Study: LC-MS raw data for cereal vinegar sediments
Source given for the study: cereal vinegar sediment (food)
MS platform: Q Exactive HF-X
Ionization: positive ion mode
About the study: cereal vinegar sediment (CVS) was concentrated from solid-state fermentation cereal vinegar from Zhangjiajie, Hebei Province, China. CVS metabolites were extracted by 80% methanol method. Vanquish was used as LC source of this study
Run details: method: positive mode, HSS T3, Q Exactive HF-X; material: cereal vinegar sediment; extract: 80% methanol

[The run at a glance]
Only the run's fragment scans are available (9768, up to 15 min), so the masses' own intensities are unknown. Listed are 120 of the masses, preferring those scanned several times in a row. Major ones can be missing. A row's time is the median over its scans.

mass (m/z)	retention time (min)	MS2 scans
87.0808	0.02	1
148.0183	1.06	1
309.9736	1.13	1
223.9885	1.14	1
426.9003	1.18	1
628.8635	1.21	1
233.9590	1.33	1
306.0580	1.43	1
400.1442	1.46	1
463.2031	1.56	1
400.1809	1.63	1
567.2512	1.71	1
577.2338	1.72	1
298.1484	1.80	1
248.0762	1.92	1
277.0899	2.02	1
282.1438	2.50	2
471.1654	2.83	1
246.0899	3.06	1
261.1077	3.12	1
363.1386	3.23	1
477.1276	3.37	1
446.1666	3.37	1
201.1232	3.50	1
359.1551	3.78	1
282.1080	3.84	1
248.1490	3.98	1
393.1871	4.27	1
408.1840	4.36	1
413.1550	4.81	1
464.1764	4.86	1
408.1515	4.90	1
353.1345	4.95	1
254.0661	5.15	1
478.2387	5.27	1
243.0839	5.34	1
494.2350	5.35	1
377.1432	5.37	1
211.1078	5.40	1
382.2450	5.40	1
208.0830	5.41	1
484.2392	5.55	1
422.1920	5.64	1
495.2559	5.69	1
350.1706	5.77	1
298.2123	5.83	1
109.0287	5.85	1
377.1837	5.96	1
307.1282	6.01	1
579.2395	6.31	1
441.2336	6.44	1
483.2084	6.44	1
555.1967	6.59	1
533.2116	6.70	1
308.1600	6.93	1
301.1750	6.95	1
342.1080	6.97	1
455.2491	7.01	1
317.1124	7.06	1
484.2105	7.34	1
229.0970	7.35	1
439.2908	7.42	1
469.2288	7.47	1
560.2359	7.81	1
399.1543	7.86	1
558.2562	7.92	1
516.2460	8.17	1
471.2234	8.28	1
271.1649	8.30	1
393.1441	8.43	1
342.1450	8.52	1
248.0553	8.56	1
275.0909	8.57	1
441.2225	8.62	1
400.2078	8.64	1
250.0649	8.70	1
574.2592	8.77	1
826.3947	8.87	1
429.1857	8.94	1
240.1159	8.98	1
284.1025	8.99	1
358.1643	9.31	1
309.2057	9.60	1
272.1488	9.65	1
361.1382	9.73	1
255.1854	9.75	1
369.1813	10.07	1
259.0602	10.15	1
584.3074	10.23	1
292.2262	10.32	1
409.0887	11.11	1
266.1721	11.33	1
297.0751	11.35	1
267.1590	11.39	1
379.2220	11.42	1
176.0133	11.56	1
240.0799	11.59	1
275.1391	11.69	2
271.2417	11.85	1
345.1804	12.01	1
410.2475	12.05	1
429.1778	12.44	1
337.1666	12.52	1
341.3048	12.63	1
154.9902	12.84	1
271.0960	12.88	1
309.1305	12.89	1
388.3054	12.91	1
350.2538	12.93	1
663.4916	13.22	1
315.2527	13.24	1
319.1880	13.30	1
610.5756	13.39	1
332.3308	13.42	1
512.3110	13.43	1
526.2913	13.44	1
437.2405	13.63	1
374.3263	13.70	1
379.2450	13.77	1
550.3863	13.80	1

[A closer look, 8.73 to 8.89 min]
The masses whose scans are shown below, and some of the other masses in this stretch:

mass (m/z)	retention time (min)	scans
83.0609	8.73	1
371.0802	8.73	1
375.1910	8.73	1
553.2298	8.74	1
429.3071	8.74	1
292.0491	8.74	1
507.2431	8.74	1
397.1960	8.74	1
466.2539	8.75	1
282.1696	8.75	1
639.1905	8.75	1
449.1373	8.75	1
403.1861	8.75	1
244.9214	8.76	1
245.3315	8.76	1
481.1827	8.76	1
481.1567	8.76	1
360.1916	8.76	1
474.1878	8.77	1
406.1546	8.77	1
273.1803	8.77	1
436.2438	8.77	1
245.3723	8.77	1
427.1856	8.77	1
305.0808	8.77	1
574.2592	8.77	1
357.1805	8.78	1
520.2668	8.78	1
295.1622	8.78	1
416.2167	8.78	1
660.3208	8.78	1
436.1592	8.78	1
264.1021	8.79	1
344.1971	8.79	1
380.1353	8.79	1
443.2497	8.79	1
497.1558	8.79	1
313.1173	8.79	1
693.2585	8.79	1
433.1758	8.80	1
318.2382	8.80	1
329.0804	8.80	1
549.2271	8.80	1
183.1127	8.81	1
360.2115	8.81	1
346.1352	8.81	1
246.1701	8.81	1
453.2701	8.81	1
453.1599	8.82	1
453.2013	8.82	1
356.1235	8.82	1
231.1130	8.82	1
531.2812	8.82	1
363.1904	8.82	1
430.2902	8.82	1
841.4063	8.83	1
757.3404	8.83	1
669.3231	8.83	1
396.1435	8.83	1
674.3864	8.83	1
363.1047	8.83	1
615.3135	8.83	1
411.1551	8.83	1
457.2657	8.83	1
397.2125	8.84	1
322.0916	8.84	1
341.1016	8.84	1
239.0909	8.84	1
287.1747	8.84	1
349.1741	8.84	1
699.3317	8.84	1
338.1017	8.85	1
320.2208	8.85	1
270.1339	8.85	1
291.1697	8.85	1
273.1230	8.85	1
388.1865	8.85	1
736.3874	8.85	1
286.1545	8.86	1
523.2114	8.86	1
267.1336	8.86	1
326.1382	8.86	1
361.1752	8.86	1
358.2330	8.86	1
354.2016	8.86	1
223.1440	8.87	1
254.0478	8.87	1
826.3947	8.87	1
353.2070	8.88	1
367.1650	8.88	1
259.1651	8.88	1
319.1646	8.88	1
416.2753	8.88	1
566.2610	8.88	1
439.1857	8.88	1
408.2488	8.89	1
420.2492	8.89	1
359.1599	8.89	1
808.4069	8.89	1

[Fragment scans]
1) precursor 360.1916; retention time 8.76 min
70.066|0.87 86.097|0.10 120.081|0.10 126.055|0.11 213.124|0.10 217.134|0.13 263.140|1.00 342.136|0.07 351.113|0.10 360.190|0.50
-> Ion formula C19H26N3O4+; adduct and structure open.
Peak assignments: m/z 360.190 C19H26N3O4+ precursor; m/z 263.140 C14H19N2O3+ (C5H7NO lost); m/z 217.134 C13H17N2O+; m/z 213.124 C10H17N2O3+; m/z 126.055 C6H8NO2+; m/z 120.081 C8H10N+; m/z 86.097 C5H12N+; m/z 70.066 C4H8N+

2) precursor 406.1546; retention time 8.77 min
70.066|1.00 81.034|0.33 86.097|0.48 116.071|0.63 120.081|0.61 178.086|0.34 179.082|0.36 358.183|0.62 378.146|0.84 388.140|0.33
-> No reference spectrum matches. Formula: undetermined. By mass alone: 120.081 C8H10N+, 116.071 C5H10NO2+, 81.034 C5H5O+. Commonly read as 120.081 (phenylalanine immonium), though other structures fit.

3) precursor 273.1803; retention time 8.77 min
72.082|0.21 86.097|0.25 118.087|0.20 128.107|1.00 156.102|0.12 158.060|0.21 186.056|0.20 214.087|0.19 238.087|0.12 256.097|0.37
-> Likely formula C13H24N2O4 ([M+H]+, ion C13H25N2O4+).
Peak assignments: m/z 156.102 C8H14NO2+; m/z 128.107 C7H14NO+; m/z 118.087 C5H12NO2+; m/z 86.097 C5H12N+; m/z 72.082 C4H10N+

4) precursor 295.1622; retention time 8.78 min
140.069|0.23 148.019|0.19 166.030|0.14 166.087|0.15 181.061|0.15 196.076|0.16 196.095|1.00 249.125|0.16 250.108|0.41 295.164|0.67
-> Likely formula C13H24N2O4 ([M+Na]+, ion C13H24N2NaO4+). Class: Carboxylic acids and derivatives. Another ion of the same compound would help confirm this.
Peak assignments: m/z 295.164 C13H24N2NaO4+ precursor; m/z 196.095 C8H15NNaO3+ (C5H9NO lost); m/z 166.087 C9H12NO2+; m/z 140.069 C5H11NNaO2+

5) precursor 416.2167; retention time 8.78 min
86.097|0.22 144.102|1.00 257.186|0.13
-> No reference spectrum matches. Tentative formulas, best first: C22H30N3O5+, score 0.11. By mass alone: 144.102 C7H14NO2+, 86.097 C5H12N+. Commonly read as 86.097 (leucine or isoleucine immonium), though other structures fit.

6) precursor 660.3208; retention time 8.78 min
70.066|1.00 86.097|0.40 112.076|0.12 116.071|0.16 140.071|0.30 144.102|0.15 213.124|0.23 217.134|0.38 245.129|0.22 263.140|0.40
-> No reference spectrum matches. Formula: undetermined. By mass alone: 144.102 C7H14NO2+, 140.071 C7H10NO2+, 116.071 C5H10NO2+, 112.076 C6H10NO+, 86.097 C5H12N+, 70.066 C4H8N+. Commonly read as 86.097 (leucine or isoleucine immonium), 70.066 (proline immonium), though other structures fit.

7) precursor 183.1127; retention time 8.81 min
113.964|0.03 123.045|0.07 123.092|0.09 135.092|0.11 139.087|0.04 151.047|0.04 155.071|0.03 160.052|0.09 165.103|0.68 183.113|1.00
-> Ion formula C9H15N2O2+; adduct and structure open. Possibly formed in the source.
Peak assignments: m/z 183.113 C9H15N2O2+ precursor; m/z 165.103 C9H13N2O+ (H2O lost); m/z 139.087 C7H11N2O+ (C2H4O lost); m/z 135.092 C8H11N2+ (CH4O2 lost); m/z 123.092 C7H11N2+ (C2H4O2 lost); m/z 123.045 C7H7O2+ (C2H8N2 lost)

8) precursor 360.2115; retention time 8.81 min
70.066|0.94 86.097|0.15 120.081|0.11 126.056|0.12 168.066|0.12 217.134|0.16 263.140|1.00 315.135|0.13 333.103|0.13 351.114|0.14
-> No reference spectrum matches. Formula: undetermined. By mass alone: 126.056 C6H8NO2+, 120.081 C8H10N+, 86.097 C5H12N+, 70.066 C4H8N+. Commonly read as 86.097 (leucine or isoleucine immonium), 70.066 (proline immonium), though other structures fit.

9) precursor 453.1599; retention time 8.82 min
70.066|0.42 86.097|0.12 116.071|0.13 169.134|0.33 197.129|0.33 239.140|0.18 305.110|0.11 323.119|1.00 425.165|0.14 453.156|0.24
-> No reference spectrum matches. Tentative formulas, best first: C23H25N4O4S+, score 0.09. By mass alone: 169.134 C9H17N2O+, 116.071 C5H10NO2+, 86.097 C5H12N+, 70.066 C4H8N+. Commonly read as 70.066 (proline immonium), though other structures fit.

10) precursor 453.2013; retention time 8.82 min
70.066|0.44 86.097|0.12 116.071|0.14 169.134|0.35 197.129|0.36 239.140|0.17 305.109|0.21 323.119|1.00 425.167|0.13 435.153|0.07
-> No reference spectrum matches. Tentative formulas, best first: C25H29N2O6+, score 0.60. The first would be C25H28N2O6 as [M+H]+. Assuming C25H29N2O6+: assigned product ions: 323.119 C22H15N2O+, 305.109 C22H13N2+, 239.140 C12H19N2O3+, 197.129 C10H17N2O2+, 169.134 C9H17N2O+, 116.071 C5H10NO2+, 86.097 C5H12N+, 70.066 C4H8N+.

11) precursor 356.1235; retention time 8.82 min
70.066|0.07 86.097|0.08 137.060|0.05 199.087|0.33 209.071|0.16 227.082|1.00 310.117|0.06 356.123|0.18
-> Formula only (level 4): C18H17N3O5, [M+H]+.
Peak assignments: m/z 356.123 C18H18N3O5+ precursor; m/z 227.082 C13H11N2O2+; m/z 209.071 C13H9N2O+; m/z 199.087 C12H11N2O+; m/z 137.060 C8H9O2+; m/z 70.066 C4H8N+

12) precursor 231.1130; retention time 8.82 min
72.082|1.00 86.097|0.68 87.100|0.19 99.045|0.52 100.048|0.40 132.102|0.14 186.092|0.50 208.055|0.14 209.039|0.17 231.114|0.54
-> Best ion formula, uncertain: C13H15N2O2+.
Peak assignments: m/z 231.114 C13H15N2O2+ precursor; m/z 186.092 C12H12NO+ (CH3NO lost); m/z 99.045 C5H7O2+; m/z 72.082 C4H10N+

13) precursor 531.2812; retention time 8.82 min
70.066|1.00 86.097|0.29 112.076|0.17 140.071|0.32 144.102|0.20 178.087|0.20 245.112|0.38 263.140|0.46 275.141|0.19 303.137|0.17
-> Likely formula C27H38N4O7 ([M+H]+, ion C27H39N4O7+).
Peak assignments: m/z 275.141 C15H19N2O3+; m/z 263.140 C14H19N2O3+; m/z 178.087 C10H12NO2+; m/z 144.102 C7H14NO2+; m/z 140.071 C7H10NO2+; m/z 112.076 C6H10NO+; m/z 86.097 C5H12N+; m/z 70.066 C4H8N+

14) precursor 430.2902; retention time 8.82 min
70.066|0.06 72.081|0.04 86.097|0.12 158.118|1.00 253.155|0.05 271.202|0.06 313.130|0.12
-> Likely formula C21H39N3O6 ([M+H]+, ion C21H40N3O6+). Class: Carboxylic acids and derivatives.
Peak assignments: m/z 253.155 C13H21N2O3+; m/z 158.118 C8H16NO2+; m/z 86.097 C5H12N+; m/z 72.081 C4H10N+; m/z 70.066 C4H8N+

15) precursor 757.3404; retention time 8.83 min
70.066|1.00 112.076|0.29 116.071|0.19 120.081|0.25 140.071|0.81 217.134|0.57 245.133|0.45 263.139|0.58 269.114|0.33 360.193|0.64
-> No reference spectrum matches. Formula: undetermined. By mass alone: 140.071 C7H10NO2+, 120.081 C8H10N+, 116.071 C5H10NO2+, 112.076 C6H10NO+, 70.066 C4H8N+. Commonly read as 120.081 (phenylalanine immonium), 70.066 (proline immonium), though other structures fit.

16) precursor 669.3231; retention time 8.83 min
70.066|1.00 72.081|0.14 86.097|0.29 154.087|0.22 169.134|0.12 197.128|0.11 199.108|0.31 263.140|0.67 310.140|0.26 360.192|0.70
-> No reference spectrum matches. Formula: undetermined. By mass alone: 169.134 C9H17N2O+, 154.087 C8H12NO2+, 86.097 C5H12N+, 72.081 C4H10N+, 70.066 C4H8N+. Commonly read as 86.097 (leucine or isoleucine immonium), 70.066 (proline immonium), though other structures fit.

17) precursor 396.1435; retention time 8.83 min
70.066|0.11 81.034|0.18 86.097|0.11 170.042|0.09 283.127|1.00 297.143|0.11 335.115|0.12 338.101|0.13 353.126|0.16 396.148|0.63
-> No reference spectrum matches. Tentative formulas, best first: C14H26N3O8S+, score 0.36. By mass alone: 86.097 C5H12N+, 81.034 C5H5O+.

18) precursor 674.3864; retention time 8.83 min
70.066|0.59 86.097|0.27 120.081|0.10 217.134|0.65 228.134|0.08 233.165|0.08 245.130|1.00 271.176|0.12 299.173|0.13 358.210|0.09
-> Likely formula C33H51N7O8 ([M+H]+, ion C33H52N7O8+).
Peak assignments: m/z 358.210 C15H28N5O5+; m/z 299.173 C13H23N4O4+; m/z 271.176 C10H21N7O2+•; m/z 245.130 C14H17N2O2+; m/z 233.165 C14H21N2O+; m/z 228.134 C10H18N3O3+; m/z 217.134 C13H17N2O+; m/z 120.081 C8H10N+; m/z 86.097 C5H12N+; m/z 70.066 C4H8N+

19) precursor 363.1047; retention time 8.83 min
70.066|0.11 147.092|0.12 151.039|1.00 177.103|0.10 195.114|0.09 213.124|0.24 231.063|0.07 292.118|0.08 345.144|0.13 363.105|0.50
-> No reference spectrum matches. Tentative formulas, best first: C14H15N6O6+, score 0.19. By mass alone: 147.092 C9H11N2+, 70.066 C4H8N+.

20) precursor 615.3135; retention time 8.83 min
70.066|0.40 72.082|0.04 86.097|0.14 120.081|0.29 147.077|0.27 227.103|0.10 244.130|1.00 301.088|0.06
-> Ion formula C30H43N6O8+; adduct and structure open.
Peak assignments: m/z 301.088 C20H13O3+; m/z 244.130 C10H18N3O4+; m/z 227.103 C10H15N2O4+; m/z 147.077 C5H11N2O3+; m/z 120.081 C8H10N+; m/z 86.097 C5H12N+; m/z 72.082 C4H10N+; m/z 70.066 C4H8N+

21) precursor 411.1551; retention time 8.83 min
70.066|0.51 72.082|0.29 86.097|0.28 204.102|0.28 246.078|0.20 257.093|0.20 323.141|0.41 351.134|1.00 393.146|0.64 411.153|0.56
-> Reads as metal adduct ion.

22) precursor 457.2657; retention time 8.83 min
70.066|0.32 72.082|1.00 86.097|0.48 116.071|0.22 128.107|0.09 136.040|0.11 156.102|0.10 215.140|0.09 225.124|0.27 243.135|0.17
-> Likely formula C21H36N4O7 ([M+H]+, ion C21H37N4O7+).
Peak assignments: m/z 243.135 C11H19N2O4+; m/z 225.124 C11H17N2O3+; m/z 215.140 C10H19N2O3+; m/z 156.102 C8H14NO2+; m/z 136.040 C7H6NO2+; m/z 128.107 C7H14NO+; m/z 116.071 C5H10NO2+; m/z 86.097 C5H12N+; m/z 72.082 C4H10N+; m/z 70.066 C4H8N+

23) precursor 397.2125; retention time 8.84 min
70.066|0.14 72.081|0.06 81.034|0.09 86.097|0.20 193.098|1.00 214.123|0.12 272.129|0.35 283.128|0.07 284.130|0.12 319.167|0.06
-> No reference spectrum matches. Tentative formulas, best first: C23H29N2O4+, score 0.22. By mass alone: 86.097 C5H12N+, 81.034 C5H5O+, 72.081 C4H10N+. Commonly read as 86.097 (leucine or isoleucine immonium), though other structures fit.

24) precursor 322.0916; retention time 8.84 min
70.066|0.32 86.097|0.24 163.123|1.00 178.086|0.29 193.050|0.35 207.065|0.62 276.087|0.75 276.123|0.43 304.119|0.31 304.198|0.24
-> Best ion formula, uncertain: C15H16NO7+. Another ion of the same compound would help confirm this.

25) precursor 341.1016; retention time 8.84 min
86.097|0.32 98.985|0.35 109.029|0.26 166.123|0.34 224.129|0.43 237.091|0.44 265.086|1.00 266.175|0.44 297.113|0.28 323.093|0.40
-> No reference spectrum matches. Formula: undetermined. Precursor loses H2O to 323.093, CO2 to 297.113. By mass alone: 166.123 C10H16NO+, 109.029 C6H5O2+, 86.097 C5H12N+. Commonly read as 86.097 (leucine or isoleucine immonium), though other structures fit.

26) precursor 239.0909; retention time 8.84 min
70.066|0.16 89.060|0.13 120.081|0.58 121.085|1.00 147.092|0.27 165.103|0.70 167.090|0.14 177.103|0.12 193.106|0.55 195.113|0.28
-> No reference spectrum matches. Tentative formulas, best first: C6H16N4O4P+, score 0.13. By mass alone: 165.103 C9H13N2O+, 147.092 C9H11N2+, 120.081 C8H10N+, 89.060 C4H9O2+. Commonly read as 120.081 (phenylalanine immonium), though other structures fit.

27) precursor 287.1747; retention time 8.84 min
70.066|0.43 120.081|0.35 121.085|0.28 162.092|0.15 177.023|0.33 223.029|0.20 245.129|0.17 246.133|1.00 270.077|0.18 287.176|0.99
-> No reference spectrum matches. Formula: undetermined. Precursor loses C3H6 to 245.129. By mass alone: 120.081 C8H10N+, 70.066 C4H8N+. Commonly read as 120.081 (phenylalanine immonium), 70.066 (proline immonium), though other structures fit.

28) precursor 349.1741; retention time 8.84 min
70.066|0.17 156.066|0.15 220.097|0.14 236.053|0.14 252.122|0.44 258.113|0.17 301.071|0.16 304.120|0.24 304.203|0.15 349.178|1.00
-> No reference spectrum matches. Formula: undetermined. By mass alone: 156.066 C7H10NO3+, 70.066 C4H8N+. Commonly read as 70.066 (proline immonium), though other structures fit.

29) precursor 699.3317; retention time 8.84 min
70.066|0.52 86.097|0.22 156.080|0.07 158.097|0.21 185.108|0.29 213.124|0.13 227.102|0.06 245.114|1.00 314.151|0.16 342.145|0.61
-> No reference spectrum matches. Formula: undetermined. By mass alone: 158.097 C11H12N+, 86.097 C5H12N+, 70.066 C4H8N+. Commonly read as 86.097 (leucine or isoleucine immonium), 70.066 (proline immonium), though other structures fit.

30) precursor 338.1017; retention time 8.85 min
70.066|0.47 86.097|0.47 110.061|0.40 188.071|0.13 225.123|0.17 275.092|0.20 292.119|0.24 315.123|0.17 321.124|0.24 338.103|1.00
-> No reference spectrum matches. Tentative formulas, best first: C19H16NO5+, score 0.62. Assuming C19H16NO5+: assigned product ions: 188.071 C11H10NO2+, 110.061 C6H8NO+, 70.066 C4H8N+.

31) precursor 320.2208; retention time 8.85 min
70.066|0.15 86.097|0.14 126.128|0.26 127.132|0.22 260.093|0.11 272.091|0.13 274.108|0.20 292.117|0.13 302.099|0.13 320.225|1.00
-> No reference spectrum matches. Formula: undetermined. By mass alone: 126.128 C8H16N+, 86.097 C5H12N+, 70.066 C4H8N+. Commonly read as 86.097 (leucine or isoleucine immonium), 70.066 (proline immonium), though other structures fit.

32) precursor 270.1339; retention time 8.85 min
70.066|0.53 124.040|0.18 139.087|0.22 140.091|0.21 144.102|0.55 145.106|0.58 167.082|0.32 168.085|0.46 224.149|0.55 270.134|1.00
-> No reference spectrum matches. Formula: undetermined. By mass alone: 144.102 C7H14NO2+, 139.087 C7H11N2O+, 124.040 C6H6NO2+, 70.066 C4H8N+. Commonly read as 70.066 (proline immonium), though other structures fit.

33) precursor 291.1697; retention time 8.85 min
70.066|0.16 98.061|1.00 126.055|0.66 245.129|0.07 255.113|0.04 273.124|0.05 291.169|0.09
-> Likely formula C16H22N2O3 ([M+H]+, ion C16H23N2O3+).
Peak assignments: m/z 291.169 C16H23N2O3+ precursor; m/z 245.129 C14H17N2O2+ (C2H6O lost); m/z 126.055 C6H8NO2+; m/z 98.061 C5H8NO+; m/z 70.066 C4H8N+

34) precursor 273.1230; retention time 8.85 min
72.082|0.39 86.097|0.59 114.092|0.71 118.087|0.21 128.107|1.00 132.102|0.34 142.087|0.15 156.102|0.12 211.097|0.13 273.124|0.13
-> Ion formula C15H17N2O3+; adduct and structure open.
Peak assignments: m/z 273.124 C15H17N2O3+ precursor; m/z 142.087 C7H12NO2+; m/z 118.087 C5H12NO2+; m/z 114.092 C6H12NO+; m/z 86.097 C5H12N+; m/z 72.082 C4H10N+

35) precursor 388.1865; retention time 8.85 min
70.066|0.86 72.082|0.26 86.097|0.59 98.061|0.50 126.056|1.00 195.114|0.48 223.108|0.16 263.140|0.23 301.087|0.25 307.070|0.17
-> Likely formula C20H25N3O5 ([M+H]+, ion C20H26N3O5+). Class: Carboxylic acids and derivatives.
Peak assignments: m/z 263.140 C14H19N2O3+; m/z 223.108 C11H15N2O3+; m/z 195.114 C10H15N2O2+; m/z 126.056 C6H8NO2+; m/z 98.061 C5H8NO+; m/z 86.097 C5H12N+; m/z 72.082 C4H10N+; m/z 70.066 C4H8N+

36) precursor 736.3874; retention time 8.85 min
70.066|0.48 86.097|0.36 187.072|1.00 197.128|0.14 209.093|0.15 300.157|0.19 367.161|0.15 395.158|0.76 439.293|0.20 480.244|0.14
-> Likely formula C34H53N7O11 ([M+H]+, ion C34H54N7O11+).
Peak assignments: m/z 480.244 C17H34N7O9+; m/z 395.158 C17H23N4O7+; m/z 367.161 C15H27O10+; m/z 209.093 C10H13N2O3+; m/z 197.128 C8H15N5O+•; m/z 187.072 C7H11N2O4+; m/z 86.097 C5H12N+; m/z 70.066 C4H8N+

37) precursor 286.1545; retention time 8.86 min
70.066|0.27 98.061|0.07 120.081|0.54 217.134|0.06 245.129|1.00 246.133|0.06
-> Best ion formula, uncertain: C16H20N3O2+.
Peak assignments: m/z 245.129 C14H17N2O2+ (C2H3N lost); m/z 217.134 C13H17N2O+ (C3H3NO lost); m/z 120.081 C8H10N+; m/z 98.061 C5H8NO+; m/z 70.066 C4H8N+

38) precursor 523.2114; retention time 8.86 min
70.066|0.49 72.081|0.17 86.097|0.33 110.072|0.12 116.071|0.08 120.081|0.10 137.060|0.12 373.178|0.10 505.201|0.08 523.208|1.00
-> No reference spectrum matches. Formula: undetermined. By mass alone: 120.081 C8H10N+, 116.071 C5H10NO2+, 110.072 C5H8N3+, 86.097 C5H12N+, 72.081 C4H10N+, 70.066 C4H8N+. Commonly read as 120.081 (phenylalanine immonium), 110.072 (histidine immonium), 86.097 (leucine or isoleucine immonium), though other structures fit.

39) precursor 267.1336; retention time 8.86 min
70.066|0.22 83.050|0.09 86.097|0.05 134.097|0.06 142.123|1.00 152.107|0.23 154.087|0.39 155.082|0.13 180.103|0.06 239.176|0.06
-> Ion formula C13H19N2O4+; adduct and structure open.
Peak assignments: m/z 180.103 C10H14NO2+ (C3H5NO2 lost); m/z 155.082 C7H11N2O2+; m/z 154.087 C8H12NO2+; m/z 152.107 C9H14NO+; m/z 142.123 C8H16NO+; m/z 134.097 C9H12N+; m/z 86.097 C5H12N+; m/z 83.050 C5H7O+; m/z 70.066 C4H8N+

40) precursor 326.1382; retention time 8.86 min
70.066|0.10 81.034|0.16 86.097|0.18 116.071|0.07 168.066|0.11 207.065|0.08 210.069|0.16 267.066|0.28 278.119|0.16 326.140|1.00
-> Ion formula C19H20NO4+; adduct and structure open.
Peak assignments: m/z 326.140 C19H20NO4+ precursor; m/z 278.119 C18H16NO2+ (CH4O2 lost); m/z 267.066 C16H11O4+ (C3H9N lost); m/z 210.069 C14H10O2+•; m/z 207.065 C11H11O4+; m/z 168.066 C8H10NO3+; m/z 116.071 C5H10NO2+; m/z 86.097 C5H12N+; m/z 81.034 C5H5O+; m/z 70.066 C4H8N+

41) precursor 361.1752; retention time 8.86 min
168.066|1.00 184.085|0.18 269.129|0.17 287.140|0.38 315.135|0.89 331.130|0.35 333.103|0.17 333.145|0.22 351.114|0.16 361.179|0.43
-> Best ion formula, uncertain: C19H25N2O5+. A better scan would help confirm this.
Peak assignments: m/z 361.179 C19H25N2O5+ precursor; m/z 333.145 C17H21N2O5+ (C2H4 lost); m/z 331.130 C17H19N2O5+ (C2H6 lost); m/z 315.135 C17H19N2O4+ (C2H6O lost); m/z 287.140 C16H19N2O3+ (C3H6O2 lost); m/z 269.129 C16H17N2O2+ (C3H8O3 lost); m/z 184.085 C8H12N2O3+•; m/z 168.066 C8H10NO3+

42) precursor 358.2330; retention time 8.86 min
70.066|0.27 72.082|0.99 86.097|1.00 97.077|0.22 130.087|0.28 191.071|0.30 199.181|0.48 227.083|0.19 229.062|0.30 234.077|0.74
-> Best ion formula, uncertain: C17H32N3O5+. This spectrum alone may not be enough to confirm it.
Peak assignments: m/z 199.181 C11H23N2O+; m/z 191.071 C11H11O3+; m/z 130.087 C6H12NO2+; m/z 97.077 C5H9N2+; m/z 86.097 C5H12N+; m/z 72.082 C4H10N+; m/z 70.066 C4H8N+

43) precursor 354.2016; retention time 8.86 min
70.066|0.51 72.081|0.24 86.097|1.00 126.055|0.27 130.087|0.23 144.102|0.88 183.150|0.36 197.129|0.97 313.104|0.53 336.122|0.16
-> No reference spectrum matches. Tentative formulas, best first: C17H28N3O5+, score 0.19. By mass alone: 144.102 C7H14NO2+, 130.087 C6H12NO2+, 126.055 C6H8NO2+, 86.097 C5H12N+, 72.081 C4H10N+. Commonly read as 86.097 (leucine or isoleucine immonium), though other structures fit.

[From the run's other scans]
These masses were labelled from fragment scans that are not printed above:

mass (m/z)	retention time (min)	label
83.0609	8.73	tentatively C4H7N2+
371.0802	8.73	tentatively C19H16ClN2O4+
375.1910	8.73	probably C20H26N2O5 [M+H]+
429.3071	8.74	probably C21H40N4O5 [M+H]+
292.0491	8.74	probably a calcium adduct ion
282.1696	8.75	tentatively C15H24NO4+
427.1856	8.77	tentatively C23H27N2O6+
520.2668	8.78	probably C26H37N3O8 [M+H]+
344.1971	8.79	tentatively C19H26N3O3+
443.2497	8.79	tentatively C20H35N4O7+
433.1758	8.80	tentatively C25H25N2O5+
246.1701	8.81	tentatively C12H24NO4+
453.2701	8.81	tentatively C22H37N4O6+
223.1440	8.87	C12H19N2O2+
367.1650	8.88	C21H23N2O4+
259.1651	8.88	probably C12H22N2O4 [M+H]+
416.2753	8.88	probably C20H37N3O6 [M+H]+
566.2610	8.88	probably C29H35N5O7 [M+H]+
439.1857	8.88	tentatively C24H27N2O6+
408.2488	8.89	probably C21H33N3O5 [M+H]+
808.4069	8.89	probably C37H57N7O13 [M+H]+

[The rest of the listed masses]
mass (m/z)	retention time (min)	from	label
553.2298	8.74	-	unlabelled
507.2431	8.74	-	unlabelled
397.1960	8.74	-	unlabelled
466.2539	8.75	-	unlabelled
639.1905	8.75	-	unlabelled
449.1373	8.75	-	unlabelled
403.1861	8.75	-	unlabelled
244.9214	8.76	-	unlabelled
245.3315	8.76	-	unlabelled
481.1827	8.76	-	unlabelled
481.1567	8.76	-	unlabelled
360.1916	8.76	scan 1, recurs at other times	C19H26N3O4+ (perhaps background, or a peak's tail)
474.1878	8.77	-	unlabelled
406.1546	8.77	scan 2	unlabelled
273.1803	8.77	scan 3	probably C13H24N2O4 [M+H]+
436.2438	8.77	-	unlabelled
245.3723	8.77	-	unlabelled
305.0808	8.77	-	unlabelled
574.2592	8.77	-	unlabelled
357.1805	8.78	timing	probably [M+H-H2O]+ of the molecule that gives 375.1910 (C20H26N2O5)
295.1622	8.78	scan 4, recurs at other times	probably C13H24N2O4 [M+Na]+ (perhaps background, or a peak's tail)
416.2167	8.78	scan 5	unlabelled
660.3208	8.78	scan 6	unlabelled
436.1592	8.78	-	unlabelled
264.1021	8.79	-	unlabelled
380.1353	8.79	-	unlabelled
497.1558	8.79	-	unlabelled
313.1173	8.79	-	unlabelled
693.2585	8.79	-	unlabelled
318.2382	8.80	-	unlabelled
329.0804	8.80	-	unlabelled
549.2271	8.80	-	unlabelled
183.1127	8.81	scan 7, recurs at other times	C9H15N2O2+ (perhaps background, or a peak's tail)
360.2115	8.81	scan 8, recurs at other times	unlabelled (perhaps background, or a peak's tail)
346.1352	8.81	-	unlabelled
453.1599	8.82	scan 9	unlabelled
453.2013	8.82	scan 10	unlabelled
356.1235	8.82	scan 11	probably C18H17N3O5 [M+H]+
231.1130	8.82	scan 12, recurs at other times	tentatively C13H15N2O2+ (perhaps background, or a peak's tail)
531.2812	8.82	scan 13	probably C27H38N4O7 [M+H]+
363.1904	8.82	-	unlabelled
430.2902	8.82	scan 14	probably C21H39N3O6 [M+H]+
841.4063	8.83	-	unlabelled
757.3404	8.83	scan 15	unlabelled
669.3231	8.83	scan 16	unlabelled
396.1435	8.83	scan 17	unlabelled
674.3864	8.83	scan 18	probably C33H51N7O8 [M+H]+
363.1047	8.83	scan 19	unlabelled
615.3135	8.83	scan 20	C30H43N6O8+
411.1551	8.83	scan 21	probably a metal adduct ion
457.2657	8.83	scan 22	probably C21H36N4O7 [M+H]+
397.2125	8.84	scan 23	unlabelled
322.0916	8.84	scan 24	tentatively C15H16NO7+
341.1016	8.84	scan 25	unlabelled
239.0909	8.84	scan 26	unlabelled
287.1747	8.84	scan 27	unlabelled
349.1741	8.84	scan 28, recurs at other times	unlabelled (perhaps background, or a peak's tail)
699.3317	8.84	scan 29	unlabelled
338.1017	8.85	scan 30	unlabelled
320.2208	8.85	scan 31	unlabelled
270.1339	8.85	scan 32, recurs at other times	unlabelled (perhaps background, or a peak's tail)
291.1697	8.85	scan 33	probably C16H22N2O3 [M+H]+
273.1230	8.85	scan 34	C15H17N2O3+
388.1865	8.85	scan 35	probably C20H25N3O5 [M+H]+
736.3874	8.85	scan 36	probably C34H53N7O11 [M+H]+
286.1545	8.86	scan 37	tentatively C16H20N3O2+
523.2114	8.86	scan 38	unlabelled
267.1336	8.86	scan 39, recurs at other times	C13H19N2O4+ (perhaps background, or a peak's tail)
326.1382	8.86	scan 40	C19H20NO4+
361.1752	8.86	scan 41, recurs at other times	tentatively C19H25N2O5+ (perhaps background, or a peak's tail)
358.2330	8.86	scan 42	tentatively C17H32N3O5+
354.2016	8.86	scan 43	unlabelled
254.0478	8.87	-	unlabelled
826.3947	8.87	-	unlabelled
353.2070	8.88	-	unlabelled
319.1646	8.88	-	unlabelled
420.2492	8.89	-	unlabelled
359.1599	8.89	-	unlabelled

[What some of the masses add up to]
- At 8.73 min, 2 masses probably come from one molecule, C20H26N2O5: 375.1910 [M+H]+ and 357.1805 [M+H-H2O]+.